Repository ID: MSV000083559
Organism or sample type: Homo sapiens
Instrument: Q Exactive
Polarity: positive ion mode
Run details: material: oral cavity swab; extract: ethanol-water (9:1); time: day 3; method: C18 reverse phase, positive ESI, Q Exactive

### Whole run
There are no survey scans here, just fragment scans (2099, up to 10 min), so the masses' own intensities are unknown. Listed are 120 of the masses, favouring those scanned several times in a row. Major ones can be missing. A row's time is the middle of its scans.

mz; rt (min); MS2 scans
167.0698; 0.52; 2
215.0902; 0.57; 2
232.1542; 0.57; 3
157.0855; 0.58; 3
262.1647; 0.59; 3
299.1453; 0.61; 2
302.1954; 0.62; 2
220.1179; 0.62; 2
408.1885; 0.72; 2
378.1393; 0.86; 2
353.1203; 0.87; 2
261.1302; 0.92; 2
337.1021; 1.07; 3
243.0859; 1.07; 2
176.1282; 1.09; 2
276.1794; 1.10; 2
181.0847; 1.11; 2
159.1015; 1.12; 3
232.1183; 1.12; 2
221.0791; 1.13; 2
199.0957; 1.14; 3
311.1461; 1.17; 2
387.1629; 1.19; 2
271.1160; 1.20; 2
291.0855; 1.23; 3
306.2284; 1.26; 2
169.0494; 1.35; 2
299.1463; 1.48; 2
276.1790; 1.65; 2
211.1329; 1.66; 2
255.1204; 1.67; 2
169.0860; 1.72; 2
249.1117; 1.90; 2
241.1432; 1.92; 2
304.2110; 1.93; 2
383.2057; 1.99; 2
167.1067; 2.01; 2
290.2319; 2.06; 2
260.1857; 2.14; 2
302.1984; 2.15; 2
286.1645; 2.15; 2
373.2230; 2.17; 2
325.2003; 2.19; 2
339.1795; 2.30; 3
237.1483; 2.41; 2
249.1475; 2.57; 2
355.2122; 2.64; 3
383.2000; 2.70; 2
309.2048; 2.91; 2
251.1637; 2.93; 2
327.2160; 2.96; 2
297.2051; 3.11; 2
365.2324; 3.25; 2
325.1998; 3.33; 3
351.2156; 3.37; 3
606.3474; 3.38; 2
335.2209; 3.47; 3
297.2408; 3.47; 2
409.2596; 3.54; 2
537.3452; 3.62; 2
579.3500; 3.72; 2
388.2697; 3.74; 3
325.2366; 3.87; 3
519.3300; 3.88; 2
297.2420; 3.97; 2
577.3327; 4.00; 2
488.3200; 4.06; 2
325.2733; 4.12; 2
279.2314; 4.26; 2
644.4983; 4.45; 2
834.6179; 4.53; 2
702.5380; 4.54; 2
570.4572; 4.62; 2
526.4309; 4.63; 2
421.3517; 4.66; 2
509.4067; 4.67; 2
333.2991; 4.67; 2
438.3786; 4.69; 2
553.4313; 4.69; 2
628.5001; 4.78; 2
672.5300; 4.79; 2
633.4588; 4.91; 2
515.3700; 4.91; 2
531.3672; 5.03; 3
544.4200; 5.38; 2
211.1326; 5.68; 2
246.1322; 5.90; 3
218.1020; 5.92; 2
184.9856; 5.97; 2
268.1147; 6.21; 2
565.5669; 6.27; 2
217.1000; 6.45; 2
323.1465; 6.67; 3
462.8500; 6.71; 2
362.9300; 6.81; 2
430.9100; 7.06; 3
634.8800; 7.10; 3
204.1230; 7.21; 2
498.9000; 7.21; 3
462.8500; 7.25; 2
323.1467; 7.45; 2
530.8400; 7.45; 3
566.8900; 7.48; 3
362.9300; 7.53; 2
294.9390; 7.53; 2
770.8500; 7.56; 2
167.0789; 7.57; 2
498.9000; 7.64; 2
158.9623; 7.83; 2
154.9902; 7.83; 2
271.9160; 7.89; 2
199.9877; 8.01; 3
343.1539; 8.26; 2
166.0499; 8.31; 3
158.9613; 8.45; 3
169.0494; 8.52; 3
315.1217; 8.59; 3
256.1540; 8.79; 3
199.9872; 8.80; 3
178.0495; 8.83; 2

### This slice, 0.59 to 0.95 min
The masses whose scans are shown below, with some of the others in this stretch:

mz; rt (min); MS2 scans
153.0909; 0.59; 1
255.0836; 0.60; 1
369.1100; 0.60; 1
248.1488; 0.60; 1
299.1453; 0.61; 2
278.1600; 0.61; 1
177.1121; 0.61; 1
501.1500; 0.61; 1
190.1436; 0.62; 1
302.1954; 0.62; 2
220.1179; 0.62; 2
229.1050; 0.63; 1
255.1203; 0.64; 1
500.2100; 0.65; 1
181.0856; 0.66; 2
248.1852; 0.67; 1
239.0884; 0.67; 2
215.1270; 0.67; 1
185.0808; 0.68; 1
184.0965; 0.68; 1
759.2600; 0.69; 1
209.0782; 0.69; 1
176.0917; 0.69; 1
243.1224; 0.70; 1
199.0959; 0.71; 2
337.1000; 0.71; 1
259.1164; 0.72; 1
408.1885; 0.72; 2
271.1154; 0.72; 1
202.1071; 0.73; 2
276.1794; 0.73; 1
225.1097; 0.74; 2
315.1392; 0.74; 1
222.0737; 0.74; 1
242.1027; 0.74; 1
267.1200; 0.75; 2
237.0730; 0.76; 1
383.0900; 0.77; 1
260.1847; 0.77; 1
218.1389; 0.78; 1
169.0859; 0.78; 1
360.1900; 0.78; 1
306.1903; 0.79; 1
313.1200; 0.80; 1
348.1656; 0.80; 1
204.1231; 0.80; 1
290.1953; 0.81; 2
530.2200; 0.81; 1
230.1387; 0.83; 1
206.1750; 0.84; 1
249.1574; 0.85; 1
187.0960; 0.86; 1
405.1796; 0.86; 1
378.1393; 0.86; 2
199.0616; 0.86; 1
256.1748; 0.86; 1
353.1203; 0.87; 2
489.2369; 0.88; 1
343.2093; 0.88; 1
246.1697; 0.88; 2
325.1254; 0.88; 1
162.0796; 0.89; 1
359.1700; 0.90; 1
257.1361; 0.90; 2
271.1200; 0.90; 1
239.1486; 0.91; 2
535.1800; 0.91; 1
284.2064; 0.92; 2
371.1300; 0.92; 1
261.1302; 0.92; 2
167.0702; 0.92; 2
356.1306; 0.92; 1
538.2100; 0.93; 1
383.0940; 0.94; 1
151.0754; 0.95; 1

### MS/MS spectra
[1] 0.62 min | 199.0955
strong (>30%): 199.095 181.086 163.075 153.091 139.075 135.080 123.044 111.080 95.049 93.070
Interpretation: Ion formula C10H15O4+; adduct and structure open. Estimated probability 1.00.
Assigned peaks:
  93.070 = C7H9+ (C3H6O4 lost)
  95.049 = C6H7O+ (C4H8O3 lost)
  111.080 = C7H11O+ (C3H4O3 lost)
  123.044 = C7H7O2+ (C3H8O2 lost)
  139.075 = C8H11O2+ (C2H4O2 lost)
  163.075 = C10H11O2+ (2 H2O lost)
  181.086 = C10H13O3+ (H2O lost)
  199.095 = precursor

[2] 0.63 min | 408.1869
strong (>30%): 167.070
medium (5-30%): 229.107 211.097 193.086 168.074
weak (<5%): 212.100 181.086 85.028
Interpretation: [M+NH4]+ of C17H26O10; a weak lead is COc1cc(CC(O)CO)cc(OC)c1OC1OC(CO)C(O)C(O)C1O or something close to it. Estimated probability 0.53.
Assigned peaks:
  167.070 = C9H11O3+
  193.086 = C11H13O3+
  211.097 = C11H15O4+ (C6H15NO6 lost)
  229.107 = C11H17O5+ (C6H13NO5 lost)

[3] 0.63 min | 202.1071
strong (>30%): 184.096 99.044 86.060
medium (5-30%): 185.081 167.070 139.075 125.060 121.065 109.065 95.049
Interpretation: Ion formula C9H16NO4+; adduct and structure open. Estimated probability 1.00.
Assigned peaks:
  86.060 = C4H8NO+ (C5H8O3 lost)
  95.049 = C6H7O+ (C3H9NO3 lost)
  99.044 = C5H7O2+ (C4H9NO2 lost)
  109.065 = C7H9O+ (C2H7NO3 lost)
  121.065 = C8H9O+
  125.060 = C7H9O2+ (C2H7NO2 lost)
  139.075 = C8H11O2+ (CH5NO2 lost)
  167.070 = C9H11O3+ (H2O + NH3 lost)
  184.096 = C9H14NO3+ (H2O lost)
  185.081 = C9H13O4+ (NH3 lost)

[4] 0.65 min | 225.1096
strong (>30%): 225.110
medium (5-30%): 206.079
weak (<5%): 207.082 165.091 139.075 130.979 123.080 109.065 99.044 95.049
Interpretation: C10H18NaO4+; most likely C10H18O4 as [M+Na]+. No structure assigned.

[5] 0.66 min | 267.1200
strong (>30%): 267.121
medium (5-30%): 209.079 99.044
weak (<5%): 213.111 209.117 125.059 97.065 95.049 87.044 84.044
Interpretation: Ion formula probably C14H19O5+. A better scan would help confirm this. Estimated probability 0.75.
Assigned peaks:
  87.044 = C4H7O2+ (C10H12O3 lost)
  95.049 = C6H7O+ (C8H12O4 lost)
  97.065 = C6H9O+ (C8H10O4 lost)
  99.044 = C5H7O2+ (C9H12O3 lost)
  125.059 = C7H9O2+ (C7H10O3 lost)
  209.117 = C12H17O3+ (C2H2O2 lost)
  213.111 = C11H17O4+ (C3H2O lost)
  267.121 = precursor
Structure candidates for C14H18O5 [M+H]+, most likely first:
  C=C(C)C(=O)OC1C(OC)C2OC1C1C(=C)OCC21 10%
  CC1OC2COC(c3ccccc3)OC2C(O)C1O 6%
  other 84%

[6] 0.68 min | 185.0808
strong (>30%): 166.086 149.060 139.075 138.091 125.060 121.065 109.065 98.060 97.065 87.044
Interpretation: Ion formula C9H13O4+; adduct and structure open. Estimated probability 0.98.
Assigned peaks:
  87.044 = C4H7O2+ (C5H6O2 lost)
  97.065 = C6H9O+ (C3H4O3 lost)
  109.065 = C7H9O+ (C2H4O3 lost)
  121.065 = C8H9O+ (CH2O2 + H2O lost)
  125.060 = C7H9O2+ (C2H4O2 lost)
  139.075 = C8H11O2+ (CH2O2 lost)
  149.060 = C9H9O2+ (2 H2O lost)

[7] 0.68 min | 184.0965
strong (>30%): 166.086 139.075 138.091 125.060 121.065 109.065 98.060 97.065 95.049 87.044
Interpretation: Ion formula C9H14NO3+; adduct and structure open. Estimated probability 1.00.
Assigned peaks:
  87.044 = C4H7O2+ (C5H7NO lost)
  95.049 = C6H7O+ (C3H7NO2 lost)
  97.065 = C6H9O+ (C3H5NO2 lost)
  98.060 = C5H8NO+ (C4H6O2 lost)
  109.065 = C7H9O+ (C2H5NO2 lost)
  121.065 = C8H9O+ (CH5NO2 lost)
  125.060 = C7H9O2+ (C2H5NO lost)
  138.091 = C8H12NO+ (CH2O2 lost)
  139.075 = C8H11O2+ (CH3NO lost)
  166.086 = C9H12NO2+ (H2O lost)

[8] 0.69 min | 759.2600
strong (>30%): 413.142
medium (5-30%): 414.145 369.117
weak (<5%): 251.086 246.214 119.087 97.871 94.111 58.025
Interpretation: Ranked ion formulas (unconfirmed): C41H43O14+ 0.13.

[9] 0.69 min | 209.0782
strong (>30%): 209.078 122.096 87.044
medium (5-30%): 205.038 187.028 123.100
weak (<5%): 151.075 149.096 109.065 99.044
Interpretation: Ion formula C9H14NaO4+; adduct and structure open. This ion alone may not settle the call.

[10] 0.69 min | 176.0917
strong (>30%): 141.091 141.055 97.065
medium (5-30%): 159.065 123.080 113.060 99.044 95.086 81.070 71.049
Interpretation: Ion formula C7H14NO4+; adduct and structure open. Estimated probability 1.00.
Assigned peaks:
  71.049 = C4H7O+ (C3H7NO3 lost)
  81.070 = C6H9+ (CH5NO4 lost)
  97.065 = C6H9O+ (CH5NO3 lost)
  99.044 = C5H7O2+ (C2H7NO2 lost)
  113.060 = C6H9O2+ (CH5NO2 lost)
  141.055 = C7H9O3+ (H2O + NH3 lost)
  159.065 = C7H11O4+ (NH3 lost)

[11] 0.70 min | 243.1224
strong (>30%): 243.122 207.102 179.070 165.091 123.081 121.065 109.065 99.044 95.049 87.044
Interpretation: Ion formula probably C12H19O5+. Estimated probability 0.79.
Assigned peaks:
  87.044 = C4H7O2+ (C8H12O3 lost)
  95.049 = C6H7O+ (C6H12O4 lost)
  99.044 = C5H7O2+ (C7H12O3 lost)
  109.065 = C7H9O+ (C5H10O4 lost)
  121.065 = C8H9O+ (C4H10O4 lost)
  165.091 = C10H13O2+ (C2H6O3 lost)
  179.070 = C10H11O3+
  207.102 = C12H15O3+ (2 H2O lost)
  243.122 = precursor

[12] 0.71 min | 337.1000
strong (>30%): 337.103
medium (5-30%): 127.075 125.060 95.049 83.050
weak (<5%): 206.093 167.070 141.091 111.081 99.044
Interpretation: Ranked ion formulas (unconfirmed): C20H18O3P+ 0.14.

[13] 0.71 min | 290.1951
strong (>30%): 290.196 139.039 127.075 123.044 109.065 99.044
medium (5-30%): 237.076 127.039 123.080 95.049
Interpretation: Ion formula probably C14H28NO5+. A better scan would help confirm this. Estimated probability 0.81.
Assigned peaks:
  95.049 = C6H7O+
  99.044 = C5H7O2+ (C9H21NO3 lost)
  109.065 = C7H9O+
  123.044 = C7H7O2+
  127.039 = C6H7O3+
  127.075 = C7H11O2+ (C7H17NO3 lost)
  139.039 = C7H7O3+
  290.196 = precursor

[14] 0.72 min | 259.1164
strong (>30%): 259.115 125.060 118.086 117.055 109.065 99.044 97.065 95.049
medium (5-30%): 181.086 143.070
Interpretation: Neutral losses: C6H10O5 to 97.065. Low-mass fragments fit 118.086 C5H12NO2+, 117.055 C5H9O3+. Ranked ion formulas (unconfirmed): C13H15N4O2+ 0.46.

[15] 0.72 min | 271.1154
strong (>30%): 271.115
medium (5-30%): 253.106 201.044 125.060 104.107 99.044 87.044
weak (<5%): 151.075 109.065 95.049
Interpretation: Ion formula probably C11H20NaO6+. This ion alone may not settle the call. Estimated probability 0.86.
Assigned peaks:
  87.044 = C4H7O2+ (C7H13NaO4 lost)
  95.049 = C6H7O+
  99.044 = C5H7O2+ (C6H13NaO4 lost)
  109.065 = C7H9O+
  125.060 = C7H9O2+
  151.075 = C9H11O2+
  253.106 = C11H18NaO5+ (H2O lost)
  271.115 = precursor

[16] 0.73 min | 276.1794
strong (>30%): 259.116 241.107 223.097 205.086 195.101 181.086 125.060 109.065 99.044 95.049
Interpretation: Ion formula C13H26NO5+; adduct and structure open. This ion alone may not settle the call. Estimated probability 0.95.
Assigned peaks:
  95.049 = C6H7O+
  99.044 = C5H7O2+ (C8H19NO3 lost)
  109.065 = C7H9O+
  125.060 = C7H9O2+
  181.086 = C10H13O3+
  195.101 = C11H15O3+

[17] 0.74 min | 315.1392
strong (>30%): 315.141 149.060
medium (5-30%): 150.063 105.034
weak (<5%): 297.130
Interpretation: Ranked ion formulas (unconfirmed): C10H23N2O9+ 0.13.

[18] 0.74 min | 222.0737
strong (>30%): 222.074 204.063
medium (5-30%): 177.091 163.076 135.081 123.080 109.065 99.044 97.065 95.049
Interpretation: C9H13NNaO4+; most likely C9H13NO4 as [M+Na]+. No structure assigned. A better scan would help confirm this. Estimated probability 0.73.
Assigned peaks:
  95.049 = C6H7O+ (C3H6NNaO3 lost)
  97.065 = C6H9O+ (C3H4NNaO3 lost)
  99.044 = C5H7O2+ (C4H6NNaO2 lost)
  109.065 = C7H9O+ (C2H4NNaO3 lost)
  204.063 = C9H11NNaO3+ (H2O lost)
  222.074 = precursor

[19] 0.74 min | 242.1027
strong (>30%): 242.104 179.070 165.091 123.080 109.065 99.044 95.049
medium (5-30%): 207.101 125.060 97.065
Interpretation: C11H16NO5+; most likely C11H15NO5 as [M+H]+. No structure assigned. A better scan would help confirm this. Estimated probability 0.73.
Assigned peaks:
  95.049 = C6H7O+ (C5H9NO4 lost)
  97.065 = C6H9O+ (C5H7NO4 lost)
  99.044 = C5H7O2+ (C6H9NO3 lost)
  109.065 = C7H9O+ (C4H7NO4 lost)
  125.060 = C7H9O2+ (C4H7NO3 lost)
  165.091 = C10H13O2+ (CH3NO3 lost)
  179.070 = C10H11O3+ (CH5NO2 lost)
  242.104 = precursor

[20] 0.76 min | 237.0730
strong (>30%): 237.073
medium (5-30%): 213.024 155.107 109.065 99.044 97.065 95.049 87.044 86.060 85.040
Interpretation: C10H14NaO5+; most likely C10H14O5 as [M+Na]+. No structure assigned. A better scan would help confirm this. Estimated probability 0.73.
Assigned peaks:
  87.044 = C4H7O2+ (C6H7NaO3 lost)
  95.049 = C6H7O+ (C4H7NaO4 lost)
  97.065 = C6H9O+ (C4H5NaO4 lost)
  99.044 = C5H7O2+ (C5H7NaO3 lost)
  109.065 = C7H9O+ (C3H5NaO4 lost)
  237.073 = precursor

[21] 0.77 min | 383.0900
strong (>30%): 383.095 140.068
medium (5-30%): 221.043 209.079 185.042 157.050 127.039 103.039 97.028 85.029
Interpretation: Ion formula probably C15H20NaO10+. Estimated probability 0.77.
Assigned peaks:
  85.029 = C4H5O2+
  97.028 = C5H5O2+
  103.039 = C4H7O3+
  127.039 = C6H7O3+
  157.050 = C7H9O4+
  185.042 = C6H10NaO5+ (C9H10O5 lost)
  209.079 = C9H14NaO4+ (C6H6O6 lost)
  221.043 = C9H10NaO5+ (C6H10O5 lost)
  383.095 = precursor

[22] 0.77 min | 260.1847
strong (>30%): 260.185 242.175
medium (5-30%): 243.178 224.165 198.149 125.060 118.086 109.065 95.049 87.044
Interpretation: Ion formula probably C13H26NO4+. Estimated probability 0.85.
Assigned peaks:
  87.044 = C4H7O2+ (C9H19NO2 lost)
  95.049 = C6H7O+
  109.065 = C7H9O+
  118.086 = C5H12NO2+ (C8H14O2 lost)
  125.060 = C7H9O2+
  198.149 = C11H20NO2+ (C2H6O2 lost)
  224.165 = C13H22NO2+ (2 H2O lost)
  242.175 = C13H24NO3+ (H2O lost)
  260.185 = precursor

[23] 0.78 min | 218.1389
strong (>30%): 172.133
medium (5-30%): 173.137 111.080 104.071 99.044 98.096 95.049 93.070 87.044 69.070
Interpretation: Ion formula C10H20NO4+; adduct and structure open. Estimated probability 1.00.
Assigned peaks:
  69.070 = C5H9+ (C5H11NO4 lost)
  87.044 = C4H7O2+ (C6H13NO2 lost)
  93.070 = C7H9+
  95.049 = C6H7O+
  98.096 = C6H12N+ (C4H8O4 lost)
  99.044 = C5H7O2+ (C5H13NO2 lost)
  104.071 = C4H10NO2+ (C6H10O2 lost)
  111.080 = C7H11O+ (C3H9NO3 lost)
  172.133 = C9H18NO2+ (CH2O2 lost)

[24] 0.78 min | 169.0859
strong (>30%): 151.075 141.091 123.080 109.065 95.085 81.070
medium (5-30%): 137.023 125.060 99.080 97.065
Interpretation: Ion formula C9H13O3+; adduct and structure open. Estimated probability 1.00.
Assigned peaks:
  81.070 = C6H9+ (C3H4O3 lost)
  95.085 = C7H11+ (C2H2O3 lost)
  97.065 = C6H9O+ (C3H4O2 lost)
  99.080 = C6H11O+ (C3H2O2 lost)
  109.065 = C7H9O+ (C2H4O2 lost)
  125.060 = C7H9O2+ (C2H4O lost)
  141.091 = C8H13O2+ (CO lost)
  151.075 = C9H11O2+ (H2O lost)

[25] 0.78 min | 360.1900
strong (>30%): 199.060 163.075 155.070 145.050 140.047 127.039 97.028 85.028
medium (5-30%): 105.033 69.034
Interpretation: Low-mass fragments fit 85.028 C4H5O2+. Ranked ion formulas (unconfirmed): C19H26N3O4+ 0.12.

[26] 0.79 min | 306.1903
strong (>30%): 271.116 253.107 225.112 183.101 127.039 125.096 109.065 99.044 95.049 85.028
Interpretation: C14H28NO6+; most likely C14H24O6 as [M+NH4]+. No structure assigned. A better scan would help confirm this. Estimated probability 0.81.
Assigned peaks:
  85.028 = C4H5O2+
  95.049 = C6H7O+
  99.044 = C5H7O2+
  109.065 = C7H9O+
  127.039 = C6H7O3+
  225.112 = C12H17O4+

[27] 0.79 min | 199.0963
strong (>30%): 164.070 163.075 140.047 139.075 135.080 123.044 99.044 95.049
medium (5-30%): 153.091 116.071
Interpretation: C10H15O4+; most likely C10H14O4 as [M+H]+. No structure assigned. Estimated probability 0.95.
Assigned peaks:
  95.049 = C6H7O+ (C4H8O3 lost)
  99.044 = C5H7O2+ (C5H8O2 lost)
  123.044 = C7H7O2+ (C3H8O2 lost)
  139.075 = C8H11O2+ (C2H4O2 lost)
  163.075 = C10H11O2+ (2 H2O lost)

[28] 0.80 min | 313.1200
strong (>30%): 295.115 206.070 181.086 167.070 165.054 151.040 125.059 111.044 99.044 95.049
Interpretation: Unknown.

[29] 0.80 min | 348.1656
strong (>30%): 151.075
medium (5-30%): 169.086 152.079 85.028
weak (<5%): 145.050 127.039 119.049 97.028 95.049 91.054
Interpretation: Formula C15H22O8, ion [M+NH4]+. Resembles Homovanillyl alcohol 4-O-glucoside (COc1cc(CCO)ccc1OC1OC(CO)C(O)C(O)C1O) but not peak for peak; possibly an isomer.
Assigned peaks:
  85.028 = C4H5O2+
  91.054 = C7H7+
  119.049 = C8H7O+
  145.050 = C6H9O4+
  151.075 = C9H11O2+ (C6H15NO6 lost)
  169.086 = C9H13O3+ (C6H13NO5 lost)

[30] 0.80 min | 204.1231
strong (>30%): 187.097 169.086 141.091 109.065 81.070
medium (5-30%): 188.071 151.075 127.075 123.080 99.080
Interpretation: C9H18NO4+; most likely C9H14O4 as [M+NH4]+. No structure assigned. Estimated probability 0.91.
Assigned peaks:
  81.070 = C6H9+ (C3H9NO4 lost)
  99.080 = C6H11O+ (C3H7NO3 lost)
  109.065 = C7H9O+
  127.075 = C7H11O2+ (C2H7NO2 lost)
  141.091 = C8H13O2+ (CH5NO2 lost)
  151.075 = C9H11O2+ (2 H2O + NH3 lost)
  169.086 = C9H13O3+ (H2O + NH3 lost)
  187.097 = C9H15O4+ (NH3 lost)

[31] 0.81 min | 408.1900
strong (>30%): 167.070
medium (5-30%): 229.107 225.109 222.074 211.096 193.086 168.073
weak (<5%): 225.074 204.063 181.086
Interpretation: [M+NH4]+ of C17H26O10; a weak lead is COc1cc(CC(O)CO)cc(OC)c1OC1OC(CO)C(O)C(O)C1O or something close to it. Estimated probability 0.52.
Assigned peaks:
  167.070 = C9H11O3+
  193.086 = C11H13O3+
  211.096 = C11H15O4+ (C6H15NO6 lost)
  222.074 = C11H12NO4+
  229.107 = C11H17O5+ (C6H13NO5 lost)

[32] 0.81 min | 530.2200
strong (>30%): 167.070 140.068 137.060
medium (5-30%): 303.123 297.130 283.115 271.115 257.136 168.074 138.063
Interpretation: C24H36NO12+; most likely C24H32O12 as [M+NH4]+. No structure assigned. A better scan would help confirm this. Estimated probability 0.86.
Assigned peaks:
  137.060 = C8H9O2+
  167.070 = C9H11O3+
  303.123 = C17H19O5+

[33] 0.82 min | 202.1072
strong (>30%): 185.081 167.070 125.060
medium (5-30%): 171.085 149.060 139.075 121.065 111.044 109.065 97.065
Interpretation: Ion formula C9H16NO4+; adduct and structure open. Estimated probability 1.00.
Assigned peaks:
  97.065 = C6H9O+ (C3H7NO3 lost)
  109.065 = C7H9O+ (C2H7NO3 lost)
  111.044 = C6H7O2+ (C3H9NO2 lost)
  121.065 = C8H9O+
  125.060 = C7H9O2+ (C2H7NO2 lost)
  139.075 = C8H11O2+ (CH5NO2 lost)
  149.060 = C9H9O2+ (2 H2O + NH3 lost)
  167.070 = C9H11O3+ (H2O + NH3 lost)
  185.081 = C9H13O4+ (NH3 lost)

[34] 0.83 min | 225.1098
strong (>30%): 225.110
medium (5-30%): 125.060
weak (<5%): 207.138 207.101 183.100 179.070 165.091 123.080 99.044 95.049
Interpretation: Neutral losses: C2H2O to 183.100. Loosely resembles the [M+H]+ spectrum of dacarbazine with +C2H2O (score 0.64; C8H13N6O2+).

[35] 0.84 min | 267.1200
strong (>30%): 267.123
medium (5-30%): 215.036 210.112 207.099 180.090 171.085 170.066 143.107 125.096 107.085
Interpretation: Neutral losses: C2H4O2 to 207.099. Low-mass fragments fit 107.085 C8H11+.

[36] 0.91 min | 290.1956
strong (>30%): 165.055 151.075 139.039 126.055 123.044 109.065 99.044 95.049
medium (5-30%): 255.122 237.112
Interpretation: Ion formula probably C14H28NO5+. A better scan would help confirm this. Estimated probability 0.86.
Assigned peaks:
  95.049 = C6H7O+
  99.044 = C5H7O2+ (C9H21NO3 lost)
  109.065 = C7H9O+
  123.044 = C7H7O2+
  139.039 = C7H7O3+
  151.075 = C9H11O2+

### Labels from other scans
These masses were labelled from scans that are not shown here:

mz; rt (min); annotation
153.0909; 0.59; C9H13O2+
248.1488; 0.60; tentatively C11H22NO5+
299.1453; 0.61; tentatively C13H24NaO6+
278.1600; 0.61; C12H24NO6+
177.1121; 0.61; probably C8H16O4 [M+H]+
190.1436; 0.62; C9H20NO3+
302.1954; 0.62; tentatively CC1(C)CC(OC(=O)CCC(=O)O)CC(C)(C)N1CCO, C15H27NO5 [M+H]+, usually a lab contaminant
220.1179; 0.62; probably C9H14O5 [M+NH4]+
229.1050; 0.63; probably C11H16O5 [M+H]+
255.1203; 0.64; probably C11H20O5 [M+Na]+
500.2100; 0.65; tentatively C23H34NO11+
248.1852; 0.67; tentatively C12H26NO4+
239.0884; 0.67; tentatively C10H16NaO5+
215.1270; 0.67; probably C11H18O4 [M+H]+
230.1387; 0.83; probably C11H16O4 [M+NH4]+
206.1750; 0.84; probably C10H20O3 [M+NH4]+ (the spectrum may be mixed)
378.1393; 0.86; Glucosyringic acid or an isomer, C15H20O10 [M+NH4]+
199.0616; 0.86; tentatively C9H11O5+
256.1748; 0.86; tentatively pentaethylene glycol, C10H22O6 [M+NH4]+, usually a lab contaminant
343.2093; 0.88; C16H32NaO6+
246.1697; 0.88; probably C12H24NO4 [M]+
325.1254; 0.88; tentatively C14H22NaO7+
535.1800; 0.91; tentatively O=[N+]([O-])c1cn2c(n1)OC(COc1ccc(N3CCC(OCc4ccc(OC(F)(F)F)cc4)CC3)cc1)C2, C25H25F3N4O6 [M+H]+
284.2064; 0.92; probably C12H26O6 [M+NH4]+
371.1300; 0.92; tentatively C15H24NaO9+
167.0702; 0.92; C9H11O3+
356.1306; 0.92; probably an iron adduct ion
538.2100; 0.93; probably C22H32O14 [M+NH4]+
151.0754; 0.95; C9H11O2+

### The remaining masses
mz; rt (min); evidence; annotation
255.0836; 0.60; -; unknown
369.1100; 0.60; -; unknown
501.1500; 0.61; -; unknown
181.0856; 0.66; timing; probably [M+H-H2O]+ of the molecule that gives 199.0959 (C10H14O4)
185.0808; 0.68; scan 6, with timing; probably [M+H-H2O]+ of the molecule that gives 220.1179 (C9H14O5)
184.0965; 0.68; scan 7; C9H14NO3+
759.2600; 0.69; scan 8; unknown
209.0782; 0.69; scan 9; probably C9H14NaO4+
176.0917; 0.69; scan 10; C7H14NO4+
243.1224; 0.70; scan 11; tentatively C12H19O5+
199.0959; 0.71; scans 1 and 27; probably C10H14O4 [M+H]+
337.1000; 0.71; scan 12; unknown
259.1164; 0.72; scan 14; unknown
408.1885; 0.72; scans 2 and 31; tentatively COc1cc(CC(O)CO)cc(OC)c1OC1OC(CO)C(O)C(O)C1O or an isomer, C17H26O10 [M+NH4]+
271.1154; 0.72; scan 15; tentatively C11H20NaO6+
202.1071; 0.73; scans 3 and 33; C9H16NO4+
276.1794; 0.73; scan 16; probably C13H26NO5+
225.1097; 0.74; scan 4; probably C10H18O4 [M+Na]+
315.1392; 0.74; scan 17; unknown
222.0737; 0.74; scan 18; probably C9H13NO4 [M+Na]+
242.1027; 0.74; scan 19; probably C11H15NO5 [M+H]+
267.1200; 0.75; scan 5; tentatively C14H19O5+
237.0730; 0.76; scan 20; probably C10H14O5 [M+Na]+
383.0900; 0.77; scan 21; tentatively C15H20NaO10+
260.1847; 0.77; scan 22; tentatively C13H26NO4+
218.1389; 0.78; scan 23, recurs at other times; C10H20NO4+ (perhaps background, or a peak's tail)
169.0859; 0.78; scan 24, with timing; probably [M+H-H2O]+ of the molecule that gives 204.1231 (C9H14O4)
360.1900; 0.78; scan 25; unknown
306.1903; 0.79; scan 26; probably C14H24O6 [M+NH4]+
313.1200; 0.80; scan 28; unknown
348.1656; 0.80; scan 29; tentatively Homovanillyl alcohol 4-O-glucoside or an isomer, C15H22O8 [M+NH4]+
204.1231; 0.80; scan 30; probably C9H14O4 [M+NH4]+
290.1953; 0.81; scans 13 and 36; tentatively C14H28NO5+
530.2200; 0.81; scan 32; probably C24H32O12 [M+NH4]+
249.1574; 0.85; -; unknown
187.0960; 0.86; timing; probably [M+H]+ of the molecule that gives 204.1231 (C9H14O4)
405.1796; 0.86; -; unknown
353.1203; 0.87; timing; probably [M+Na]+ of the molecule that gives 348.1656 (tentatively Homovanillyl alcohol 4-O-glucoside or an isomer)
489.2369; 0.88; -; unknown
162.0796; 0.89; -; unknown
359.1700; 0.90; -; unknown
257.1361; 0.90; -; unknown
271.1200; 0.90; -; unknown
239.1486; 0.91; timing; probably [M+H]+ of the molecule that gives 256.1748 (tentatively pentaethylene glycol), usually a lab contaminant
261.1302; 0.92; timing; probably [M+Na]+ of the molecule that gives 256.1748 (tentatively pentaethylene glycol), usually a lab contaminant
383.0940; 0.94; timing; probably [M+Na]+ of the molecule that gives 378.1393 (Glucosyringic acid or an isomer)

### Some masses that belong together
- At 0.62 min, 2 masses probably come from one molecule, C9H14O5: 220.1179 [M+NH4]+ and 185.0808 [M+H-H2O]+.
- At 0.71 min, 2 masses probably come from one molecule, C10H14O4: 199.0959 [M+H]+ and 181.0856 [M+H-H2O]+.
- At 0.80 min, 2 masses probably come from one molecule, tentatively Homovanillyl alcohol 4-O-glucoside or an isomer (C15H22O8): 348.1656 [M+NH4]+ and 353.1203 [M+Na]+.
- At 0.80 min, 3 masses probably come from one molecule, C9H14O4: 204.1231 [M+NH4]+, 187.0960 [M+H]+ and 169.0859 [M+H-H2O]+.
- At 0.86 min, 2 masses probably come from one molecule, Glucosyringic acid or an isomer (C15H20O10): 378.1393 [M+NH4]+ and 383.0940 [M+Na]+.
- At 0.86 min, 3 masses probably come from one molecule, tentatively pentaethylene glycol (C10H22O6), usually a lab contaminant: 256.1748 [M+NH4]+, 239.1486 [M+H]+ and 261.1302 [M+Na]+.